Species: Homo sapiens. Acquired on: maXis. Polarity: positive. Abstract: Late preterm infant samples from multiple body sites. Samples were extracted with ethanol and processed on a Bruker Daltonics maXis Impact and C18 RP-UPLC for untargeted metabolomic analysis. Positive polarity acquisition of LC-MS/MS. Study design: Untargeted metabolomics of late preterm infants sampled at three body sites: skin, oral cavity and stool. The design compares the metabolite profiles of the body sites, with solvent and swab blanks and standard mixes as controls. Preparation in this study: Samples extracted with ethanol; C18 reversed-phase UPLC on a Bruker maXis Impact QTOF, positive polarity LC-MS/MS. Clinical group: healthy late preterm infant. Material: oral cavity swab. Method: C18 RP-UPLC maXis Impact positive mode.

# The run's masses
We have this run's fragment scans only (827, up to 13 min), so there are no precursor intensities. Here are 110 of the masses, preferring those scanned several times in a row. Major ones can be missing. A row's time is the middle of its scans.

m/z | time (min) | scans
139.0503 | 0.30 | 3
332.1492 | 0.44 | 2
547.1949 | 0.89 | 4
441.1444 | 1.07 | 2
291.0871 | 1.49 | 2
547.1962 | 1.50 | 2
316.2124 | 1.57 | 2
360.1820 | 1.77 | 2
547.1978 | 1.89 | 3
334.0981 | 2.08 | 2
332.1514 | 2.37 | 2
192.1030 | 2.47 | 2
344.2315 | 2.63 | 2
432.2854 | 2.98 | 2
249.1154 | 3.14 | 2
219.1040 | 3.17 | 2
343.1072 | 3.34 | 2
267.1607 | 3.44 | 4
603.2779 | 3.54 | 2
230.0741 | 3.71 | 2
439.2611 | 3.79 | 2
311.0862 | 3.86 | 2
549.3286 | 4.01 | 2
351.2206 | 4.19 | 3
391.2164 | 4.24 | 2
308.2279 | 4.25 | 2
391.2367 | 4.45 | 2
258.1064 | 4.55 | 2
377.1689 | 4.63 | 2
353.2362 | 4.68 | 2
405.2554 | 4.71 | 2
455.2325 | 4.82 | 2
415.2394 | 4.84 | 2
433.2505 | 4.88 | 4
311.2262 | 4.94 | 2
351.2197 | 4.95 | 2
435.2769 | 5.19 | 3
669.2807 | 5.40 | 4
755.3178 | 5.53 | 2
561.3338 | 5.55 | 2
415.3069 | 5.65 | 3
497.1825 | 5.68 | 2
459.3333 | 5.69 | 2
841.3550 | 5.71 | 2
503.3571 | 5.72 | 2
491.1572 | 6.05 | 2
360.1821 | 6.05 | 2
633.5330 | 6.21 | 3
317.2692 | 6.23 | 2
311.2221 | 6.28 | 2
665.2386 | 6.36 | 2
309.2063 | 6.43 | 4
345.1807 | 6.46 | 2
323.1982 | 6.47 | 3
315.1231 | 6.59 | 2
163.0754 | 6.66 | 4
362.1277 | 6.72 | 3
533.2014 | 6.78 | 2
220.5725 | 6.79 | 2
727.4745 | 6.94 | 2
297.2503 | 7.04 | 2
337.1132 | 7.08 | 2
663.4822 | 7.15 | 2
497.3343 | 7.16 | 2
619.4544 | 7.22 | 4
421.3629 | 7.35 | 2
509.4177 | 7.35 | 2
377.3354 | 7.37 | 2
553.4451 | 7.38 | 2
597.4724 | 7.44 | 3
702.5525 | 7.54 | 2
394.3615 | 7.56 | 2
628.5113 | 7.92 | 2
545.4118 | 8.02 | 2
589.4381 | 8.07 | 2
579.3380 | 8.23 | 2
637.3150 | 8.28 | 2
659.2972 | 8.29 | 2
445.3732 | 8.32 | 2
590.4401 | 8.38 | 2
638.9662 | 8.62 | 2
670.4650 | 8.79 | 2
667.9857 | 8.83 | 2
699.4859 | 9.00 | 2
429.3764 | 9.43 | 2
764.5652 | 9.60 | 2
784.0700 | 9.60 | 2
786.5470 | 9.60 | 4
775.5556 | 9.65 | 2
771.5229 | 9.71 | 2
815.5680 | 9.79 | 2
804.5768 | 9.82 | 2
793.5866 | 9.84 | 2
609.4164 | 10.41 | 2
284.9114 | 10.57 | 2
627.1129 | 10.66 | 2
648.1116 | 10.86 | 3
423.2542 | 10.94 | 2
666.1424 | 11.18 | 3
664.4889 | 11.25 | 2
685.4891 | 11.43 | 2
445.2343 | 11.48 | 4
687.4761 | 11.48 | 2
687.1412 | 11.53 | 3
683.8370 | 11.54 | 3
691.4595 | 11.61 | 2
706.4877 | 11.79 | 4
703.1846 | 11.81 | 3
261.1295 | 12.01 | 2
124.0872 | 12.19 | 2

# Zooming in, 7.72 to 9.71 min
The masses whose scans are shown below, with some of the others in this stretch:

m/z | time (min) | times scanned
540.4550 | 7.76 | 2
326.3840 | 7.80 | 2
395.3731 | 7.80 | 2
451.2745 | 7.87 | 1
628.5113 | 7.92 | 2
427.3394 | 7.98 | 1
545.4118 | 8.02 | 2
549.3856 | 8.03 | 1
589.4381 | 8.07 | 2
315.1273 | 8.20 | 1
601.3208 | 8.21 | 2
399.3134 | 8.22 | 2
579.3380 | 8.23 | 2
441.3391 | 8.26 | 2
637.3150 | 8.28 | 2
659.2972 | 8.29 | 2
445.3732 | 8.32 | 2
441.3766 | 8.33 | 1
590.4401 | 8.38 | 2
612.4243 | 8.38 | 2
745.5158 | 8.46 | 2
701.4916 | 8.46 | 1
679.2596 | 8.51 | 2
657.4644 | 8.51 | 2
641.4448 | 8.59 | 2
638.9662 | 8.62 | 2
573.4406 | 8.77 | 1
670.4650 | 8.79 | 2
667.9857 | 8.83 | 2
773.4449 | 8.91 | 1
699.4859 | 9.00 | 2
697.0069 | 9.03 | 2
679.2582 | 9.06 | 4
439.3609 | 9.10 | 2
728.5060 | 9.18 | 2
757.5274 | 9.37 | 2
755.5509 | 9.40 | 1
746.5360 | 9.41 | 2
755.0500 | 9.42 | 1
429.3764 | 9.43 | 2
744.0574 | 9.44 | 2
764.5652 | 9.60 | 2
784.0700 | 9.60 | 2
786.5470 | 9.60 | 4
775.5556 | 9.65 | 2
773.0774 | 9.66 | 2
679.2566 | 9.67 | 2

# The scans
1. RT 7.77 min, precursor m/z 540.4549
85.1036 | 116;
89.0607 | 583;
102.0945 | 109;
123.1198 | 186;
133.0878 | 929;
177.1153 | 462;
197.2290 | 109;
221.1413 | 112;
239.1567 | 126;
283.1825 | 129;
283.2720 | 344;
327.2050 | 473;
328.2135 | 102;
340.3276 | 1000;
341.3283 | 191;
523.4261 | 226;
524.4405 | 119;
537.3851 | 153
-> Best ion formula, uncertain: C29H58N5O4+. The call may need more than this one scan. (p = 0.54).
Peaks:
  197.2290 = C14H29+
  239.1567 = C16H19N2+
  283.1825 = C18H23N2O+
  283.2720 = C17H35N2O+
  327.2050 = C15H27N4O4+
  523.4261 = C29H55N4O4+

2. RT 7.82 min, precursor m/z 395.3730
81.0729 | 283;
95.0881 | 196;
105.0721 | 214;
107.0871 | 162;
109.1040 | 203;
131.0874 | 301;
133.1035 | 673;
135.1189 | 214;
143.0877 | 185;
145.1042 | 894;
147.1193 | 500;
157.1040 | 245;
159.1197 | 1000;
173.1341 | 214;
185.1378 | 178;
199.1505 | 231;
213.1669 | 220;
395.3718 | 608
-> By mass alone: 135.1189 C10H15+, 107.0871 C8H11+.

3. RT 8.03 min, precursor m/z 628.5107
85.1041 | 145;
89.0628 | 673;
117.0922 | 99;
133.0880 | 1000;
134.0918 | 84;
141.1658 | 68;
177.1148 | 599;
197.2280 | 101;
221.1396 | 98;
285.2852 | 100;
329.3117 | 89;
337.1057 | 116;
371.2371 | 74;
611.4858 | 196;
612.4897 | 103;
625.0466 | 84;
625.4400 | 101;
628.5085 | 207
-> Mass differences fit NH3 to 611.4858. By mass alone: 141.1658 C10H21+.

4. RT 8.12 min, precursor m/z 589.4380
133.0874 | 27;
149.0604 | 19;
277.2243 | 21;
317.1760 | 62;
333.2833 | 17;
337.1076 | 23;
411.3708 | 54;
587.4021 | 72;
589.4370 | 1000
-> Best ion formula, uncertain: C32H61O9+. This ion alone may not settle the call.

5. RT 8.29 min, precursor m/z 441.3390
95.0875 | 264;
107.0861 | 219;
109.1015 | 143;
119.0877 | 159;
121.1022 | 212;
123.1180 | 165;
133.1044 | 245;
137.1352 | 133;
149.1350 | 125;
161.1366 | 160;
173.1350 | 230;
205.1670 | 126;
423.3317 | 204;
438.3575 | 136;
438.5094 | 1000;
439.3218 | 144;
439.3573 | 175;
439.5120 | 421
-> Best ion formula, uncertain: C29H45O3+. This scan alone may not settle the call. Some main peaks are unassigned, so the spectrum may be mixed.

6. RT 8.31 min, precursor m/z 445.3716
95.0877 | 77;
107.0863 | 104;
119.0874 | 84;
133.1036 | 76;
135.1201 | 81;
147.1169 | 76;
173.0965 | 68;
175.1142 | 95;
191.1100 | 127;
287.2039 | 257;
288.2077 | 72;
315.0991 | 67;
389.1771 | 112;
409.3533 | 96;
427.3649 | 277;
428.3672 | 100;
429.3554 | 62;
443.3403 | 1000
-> Composition C29H49O3+; not identified further. This scan alone may not settle the call. Some main peaks are unassigned, so the spectrum may be mixed.

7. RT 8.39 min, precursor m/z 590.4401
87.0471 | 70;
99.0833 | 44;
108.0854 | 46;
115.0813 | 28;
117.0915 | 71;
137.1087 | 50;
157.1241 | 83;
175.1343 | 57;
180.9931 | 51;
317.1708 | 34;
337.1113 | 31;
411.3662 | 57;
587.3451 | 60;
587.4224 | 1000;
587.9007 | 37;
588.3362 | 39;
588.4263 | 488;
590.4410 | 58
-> By mass alone: 157.1241 C9H17O2+, 137.1087 C8H13N2+.

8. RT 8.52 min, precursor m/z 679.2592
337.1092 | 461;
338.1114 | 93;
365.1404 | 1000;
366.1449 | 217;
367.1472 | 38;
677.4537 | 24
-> Tentative formulas, best first: C33H43O15+, score 0.39; C31H44NaO15+, score 0.10.

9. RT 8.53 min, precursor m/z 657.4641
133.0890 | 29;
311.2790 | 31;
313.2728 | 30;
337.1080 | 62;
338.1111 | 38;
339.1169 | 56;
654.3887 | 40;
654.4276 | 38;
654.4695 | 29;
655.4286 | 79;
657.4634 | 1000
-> Best ion formula, uncertain: C34H66NaO10+. This scan alone may not settle the call.

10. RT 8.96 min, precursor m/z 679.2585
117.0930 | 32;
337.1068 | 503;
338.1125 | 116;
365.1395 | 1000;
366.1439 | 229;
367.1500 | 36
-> Tentative formulas, best first: C33H43O15+, score 0.46; C31H44NaO15+, score 0.14.

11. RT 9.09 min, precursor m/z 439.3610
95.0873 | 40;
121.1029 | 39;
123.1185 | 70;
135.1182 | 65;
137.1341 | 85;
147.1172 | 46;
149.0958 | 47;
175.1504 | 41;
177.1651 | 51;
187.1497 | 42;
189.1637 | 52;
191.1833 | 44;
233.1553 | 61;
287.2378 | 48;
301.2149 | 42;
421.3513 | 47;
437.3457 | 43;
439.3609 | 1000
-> Ion C30H47O2+, likely [M+H]+ of C30H46O2; structure open. (p = 0.86). Likely class: Prenol lipids. This scan alone may not settle the call.
Ranked candidates for C30H46O2 [M+H]+:
  CC1(CO)CCC2(C)CCC3(C)C(=CC(=O)C4C5(C)CC=CC(C)(C)C5CCC43C)C2C1, p=6%
  CC1CCC2(C)CCC3(C)C(=CC(=O)C4C5(C)CCC(=O)C(C)(C)C5CCC43C)C2C1C, p=5%
  Olean-12-ene-3,11-dione, CC1(C)CCC2(C)CCC3(C)C(=CC(=O)C4C5(C)CCC(=O)C(C)(C)C5CCC43C)C2C1, p=5%
  none of these, p=84%
Peaks:
  95.0873 = C7H11+
  121.1029 = C9H13+
  123.1185 = C9H15+
  135.1182 = C10H15+
  137.1341 = C10H17+
  147.1172 = C11H15+
  149.0958 = C10H13O+
  175.1504 = C13H19+
  177.1651 = C13H21+
  187.1497 = C14H19+
  189.1637 = C14H21+
  233.1553 = C15H21O2+
  287.2378 = C20H31O+
  301.2149 = C20H29O2+
  421.3513 = C30H45O+
  439.3609 = C30H47O2+ precursor

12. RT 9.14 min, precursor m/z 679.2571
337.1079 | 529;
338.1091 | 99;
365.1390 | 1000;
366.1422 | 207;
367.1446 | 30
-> Tentative formulas, best first: C33H43O15+, score 0.26.

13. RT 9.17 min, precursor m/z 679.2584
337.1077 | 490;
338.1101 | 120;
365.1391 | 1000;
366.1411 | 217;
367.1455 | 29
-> Tentative formulas, best first: C33H43O15+, score 0.32.

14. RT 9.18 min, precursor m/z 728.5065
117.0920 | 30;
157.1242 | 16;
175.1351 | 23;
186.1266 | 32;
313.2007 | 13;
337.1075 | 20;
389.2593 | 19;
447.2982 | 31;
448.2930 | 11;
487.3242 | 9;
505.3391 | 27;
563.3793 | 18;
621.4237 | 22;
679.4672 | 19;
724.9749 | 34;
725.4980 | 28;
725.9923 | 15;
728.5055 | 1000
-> By mass alone: 157.1242 C9H17O2+.

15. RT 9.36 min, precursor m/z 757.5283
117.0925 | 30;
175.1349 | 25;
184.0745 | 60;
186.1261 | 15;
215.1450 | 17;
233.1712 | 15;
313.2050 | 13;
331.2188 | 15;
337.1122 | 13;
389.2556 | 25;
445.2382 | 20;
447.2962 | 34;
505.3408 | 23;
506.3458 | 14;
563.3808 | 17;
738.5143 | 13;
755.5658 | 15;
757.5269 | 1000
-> Best ion formula, uncertain: C42H75N2NaO6P+. This ion alone may not settle the call. (p = 0.86).
Peaks:
  117.0925 = C6H13O2+
  215.1450 = C15H19O+
  757.5269 = C42H75N2NaO6P+ precursor

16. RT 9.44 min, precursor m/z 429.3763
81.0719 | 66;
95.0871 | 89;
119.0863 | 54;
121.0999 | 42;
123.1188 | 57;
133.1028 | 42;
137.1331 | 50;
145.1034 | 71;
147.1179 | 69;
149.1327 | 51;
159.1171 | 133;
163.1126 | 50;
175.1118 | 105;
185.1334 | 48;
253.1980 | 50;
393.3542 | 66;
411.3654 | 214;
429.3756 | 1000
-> Tentatively CCC(CCC(C)C1CCC2C3C(=O)C=C4CC(O)CCC4(C)C3CCC12C)C(C)C or a related isomer (C29H48O2, [M+H]+). (p = 0.50). Likely class: Steroids and steroid derivatives.
Ranked candidates for C29H48O2 [M+H]+:
  CCC(CCC(C)C1CCC2C3C(=O)C=C4CC(O)CCC4(C)C3CCC12C)C(C)C, p=24%
  6alpha-hydroxystigmast-4-en-3-one, CCC(CCC(C)C1CCC2C3CC(O)C4=CC(=O)CCC4(C)C3CCC12C)C(C)C, p=10%
  CCC(CCC(C)C1CCC2C3C(C=O)=C4CC(O)CCC4(C)C3CCC12C)C(C)C, p=5%
  none of these, p=61%
Peaks:
  81.0719 = C6H9+
  95.0871 = C7H11+
  119.0863 = C9H11+
  121.0999 = C9H13+
  123.1188 = C9H15+
  133.1028 = C10H13+
  137.1331 = C10H17+
  147.1179 = C11H15+
  149.1327 = C11H17+
  159.1171 = C12H15+
  163.1126 = C11H15O+
  175.1118 = C12H15O+
  185.1334 = C14H17+
  393.3542 = C29H45+
  411.3654 = C29H47O+
  429.3756 = C29H49O2+ precursor

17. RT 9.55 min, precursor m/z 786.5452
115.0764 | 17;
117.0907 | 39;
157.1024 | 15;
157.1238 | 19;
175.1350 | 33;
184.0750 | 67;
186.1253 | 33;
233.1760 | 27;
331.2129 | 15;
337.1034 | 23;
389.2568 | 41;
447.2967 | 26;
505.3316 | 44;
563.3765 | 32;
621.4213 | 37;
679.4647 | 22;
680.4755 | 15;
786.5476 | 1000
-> Best ion formula, uncertain: C44H78NNaO7P+. This ion alone may not settle the call. (p = 0.76).
Peaks:
  115.0764 = C6H11O2+
  117.0907 = C6H13O2+
  157.1024 = C12H13+
  157.1238 = C9H17O2+
  175.1350 = C9H19O3+
  186.1253 = C11H17NNa+
  233.1760 = C12H25O4+
  621.4213 = C34H63NaO6P+
  786.5476 = C44H78NNaO7P+ precursor

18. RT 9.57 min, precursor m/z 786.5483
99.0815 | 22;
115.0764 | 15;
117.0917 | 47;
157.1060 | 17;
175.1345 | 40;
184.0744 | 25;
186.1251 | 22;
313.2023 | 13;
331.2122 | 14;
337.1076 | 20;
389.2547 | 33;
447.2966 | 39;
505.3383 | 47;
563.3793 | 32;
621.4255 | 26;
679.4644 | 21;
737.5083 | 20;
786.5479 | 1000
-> Best ion formula, uncertain: C44H78NNaO7P+. This ion alone may not settle the call.

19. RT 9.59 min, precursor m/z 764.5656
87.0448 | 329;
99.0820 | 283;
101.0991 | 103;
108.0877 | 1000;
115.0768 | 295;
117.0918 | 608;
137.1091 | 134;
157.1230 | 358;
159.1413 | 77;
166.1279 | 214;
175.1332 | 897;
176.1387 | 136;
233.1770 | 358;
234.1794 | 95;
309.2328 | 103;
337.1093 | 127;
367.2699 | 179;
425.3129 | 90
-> Best ion formula, uncertain: C44H79NO7P+. This scan alone may not settle the call. (p = 0.64).
Peaks:
  87.0448 = C4H7O2+
  99.0820 = C6H11O+
  115.0768 = C6H11O2+
  117.0918 = C6H13O2+
  157.1230 = C9H17O2+
  175.1332 = C9H19O3+
  233.1770 = C12H25O4+

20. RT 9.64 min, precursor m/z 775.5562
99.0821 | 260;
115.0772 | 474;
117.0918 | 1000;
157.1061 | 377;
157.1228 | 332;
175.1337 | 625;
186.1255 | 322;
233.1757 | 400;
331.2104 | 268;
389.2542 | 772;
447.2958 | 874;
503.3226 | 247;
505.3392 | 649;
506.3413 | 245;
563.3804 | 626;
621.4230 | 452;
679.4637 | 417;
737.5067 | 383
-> By mass alone: 115.0772 C6H11O2+.

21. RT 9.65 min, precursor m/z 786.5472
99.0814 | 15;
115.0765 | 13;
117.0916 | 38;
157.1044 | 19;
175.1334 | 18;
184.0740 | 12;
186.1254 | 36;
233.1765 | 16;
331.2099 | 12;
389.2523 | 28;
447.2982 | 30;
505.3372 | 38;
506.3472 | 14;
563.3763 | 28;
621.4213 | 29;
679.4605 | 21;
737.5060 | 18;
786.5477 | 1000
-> A weak lead: PC O-36:6, C44H78NO7P, [M+Na]+. This ion alone may not settle the call. (p = 0.67).
Peaks:
  99.0814 = C6H11O+
  115.0765 = C6H11O2+
  117.0916 = C6H13O2+
  175.1334 = C9H19O3+
  186.1254 = C11H17NNa+
  233.1765 = C12H25O4+
  621.4213 = C34H63NaO6P+
  786.5477 = C44H78NNaO7P+ precursor

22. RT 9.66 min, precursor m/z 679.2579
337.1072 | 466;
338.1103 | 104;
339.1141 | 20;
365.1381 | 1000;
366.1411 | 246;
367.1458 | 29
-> Tentative formulas, best first: C33H43O15+, score 0.29.

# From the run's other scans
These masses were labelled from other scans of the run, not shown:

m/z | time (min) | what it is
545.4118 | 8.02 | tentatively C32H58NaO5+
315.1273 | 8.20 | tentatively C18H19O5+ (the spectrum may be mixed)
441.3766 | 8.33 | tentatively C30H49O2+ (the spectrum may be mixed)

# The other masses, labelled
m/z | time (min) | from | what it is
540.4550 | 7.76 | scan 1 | tentatively C29H58N5O4+
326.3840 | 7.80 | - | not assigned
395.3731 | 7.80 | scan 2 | not assigned
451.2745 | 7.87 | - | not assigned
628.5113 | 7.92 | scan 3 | not assigned
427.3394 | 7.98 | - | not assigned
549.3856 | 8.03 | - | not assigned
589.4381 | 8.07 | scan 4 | tentatively C32H61O9+
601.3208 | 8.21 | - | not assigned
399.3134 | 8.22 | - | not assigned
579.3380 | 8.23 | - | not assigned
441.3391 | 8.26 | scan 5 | tentatively C29H45O3+ (the spectrum may be mixed)
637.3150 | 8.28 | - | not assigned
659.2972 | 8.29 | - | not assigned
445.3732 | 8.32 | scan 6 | probably C29H49O3+ (the spectrum may be mixed)
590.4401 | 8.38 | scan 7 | not assigned
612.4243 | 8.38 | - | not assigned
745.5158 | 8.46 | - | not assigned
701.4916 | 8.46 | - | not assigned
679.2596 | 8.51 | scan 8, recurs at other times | not assigned (perhaps background, or a peak's tail)
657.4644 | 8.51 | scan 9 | tentatively C34H66NaO10+
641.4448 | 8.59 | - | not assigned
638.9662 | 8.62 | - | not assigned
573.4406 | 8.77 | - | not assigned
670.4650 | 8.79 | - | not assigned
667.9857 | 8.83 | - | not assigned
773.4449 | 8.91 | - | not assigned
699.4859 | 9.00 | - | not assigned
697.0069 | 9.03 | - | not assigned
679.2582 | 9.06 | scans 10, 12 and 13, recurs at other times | not assigned (perhaps background, or a peak's tail)
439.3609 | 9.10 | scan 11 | probably C30H46O2 [M+H]+
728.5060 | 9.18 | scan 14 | not assigned
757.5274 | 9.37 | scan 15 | tentatively C42H75N2NaO6P+
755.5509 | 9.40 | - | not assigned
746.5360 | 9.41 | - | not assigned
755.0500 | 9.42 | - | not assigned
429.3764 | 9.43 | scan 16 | tentatively CCC(CCC(C)C1CCC2C3C(=O)C=C4CC(O)CCC4(C)C3CCC12C)C(C)C or an isomer, C29H48O2 [M+H]+
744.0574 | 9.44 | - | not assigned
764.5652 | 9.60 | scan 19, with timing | probably [M+H]+ of the molecule that gives 786.5470 (tentatively PC O-36:6)
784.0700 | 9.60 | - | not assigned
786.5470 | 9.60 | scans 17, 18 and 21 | tentatively PC O-36:6, C44H78NO7P [M+Na]+
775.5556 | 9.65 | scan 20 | not assigned
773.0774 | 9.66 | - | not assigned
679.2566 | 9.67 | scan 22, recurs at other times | not assigned (perhaps background, or a peak's tail)

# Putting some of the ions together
- At 9.60 min, 2 masses probably come from one molecule, tentatively PC O-36:6 (C44H78NO7P): 786.5470 [M+Na]+ and 764.5652 [M+H]+.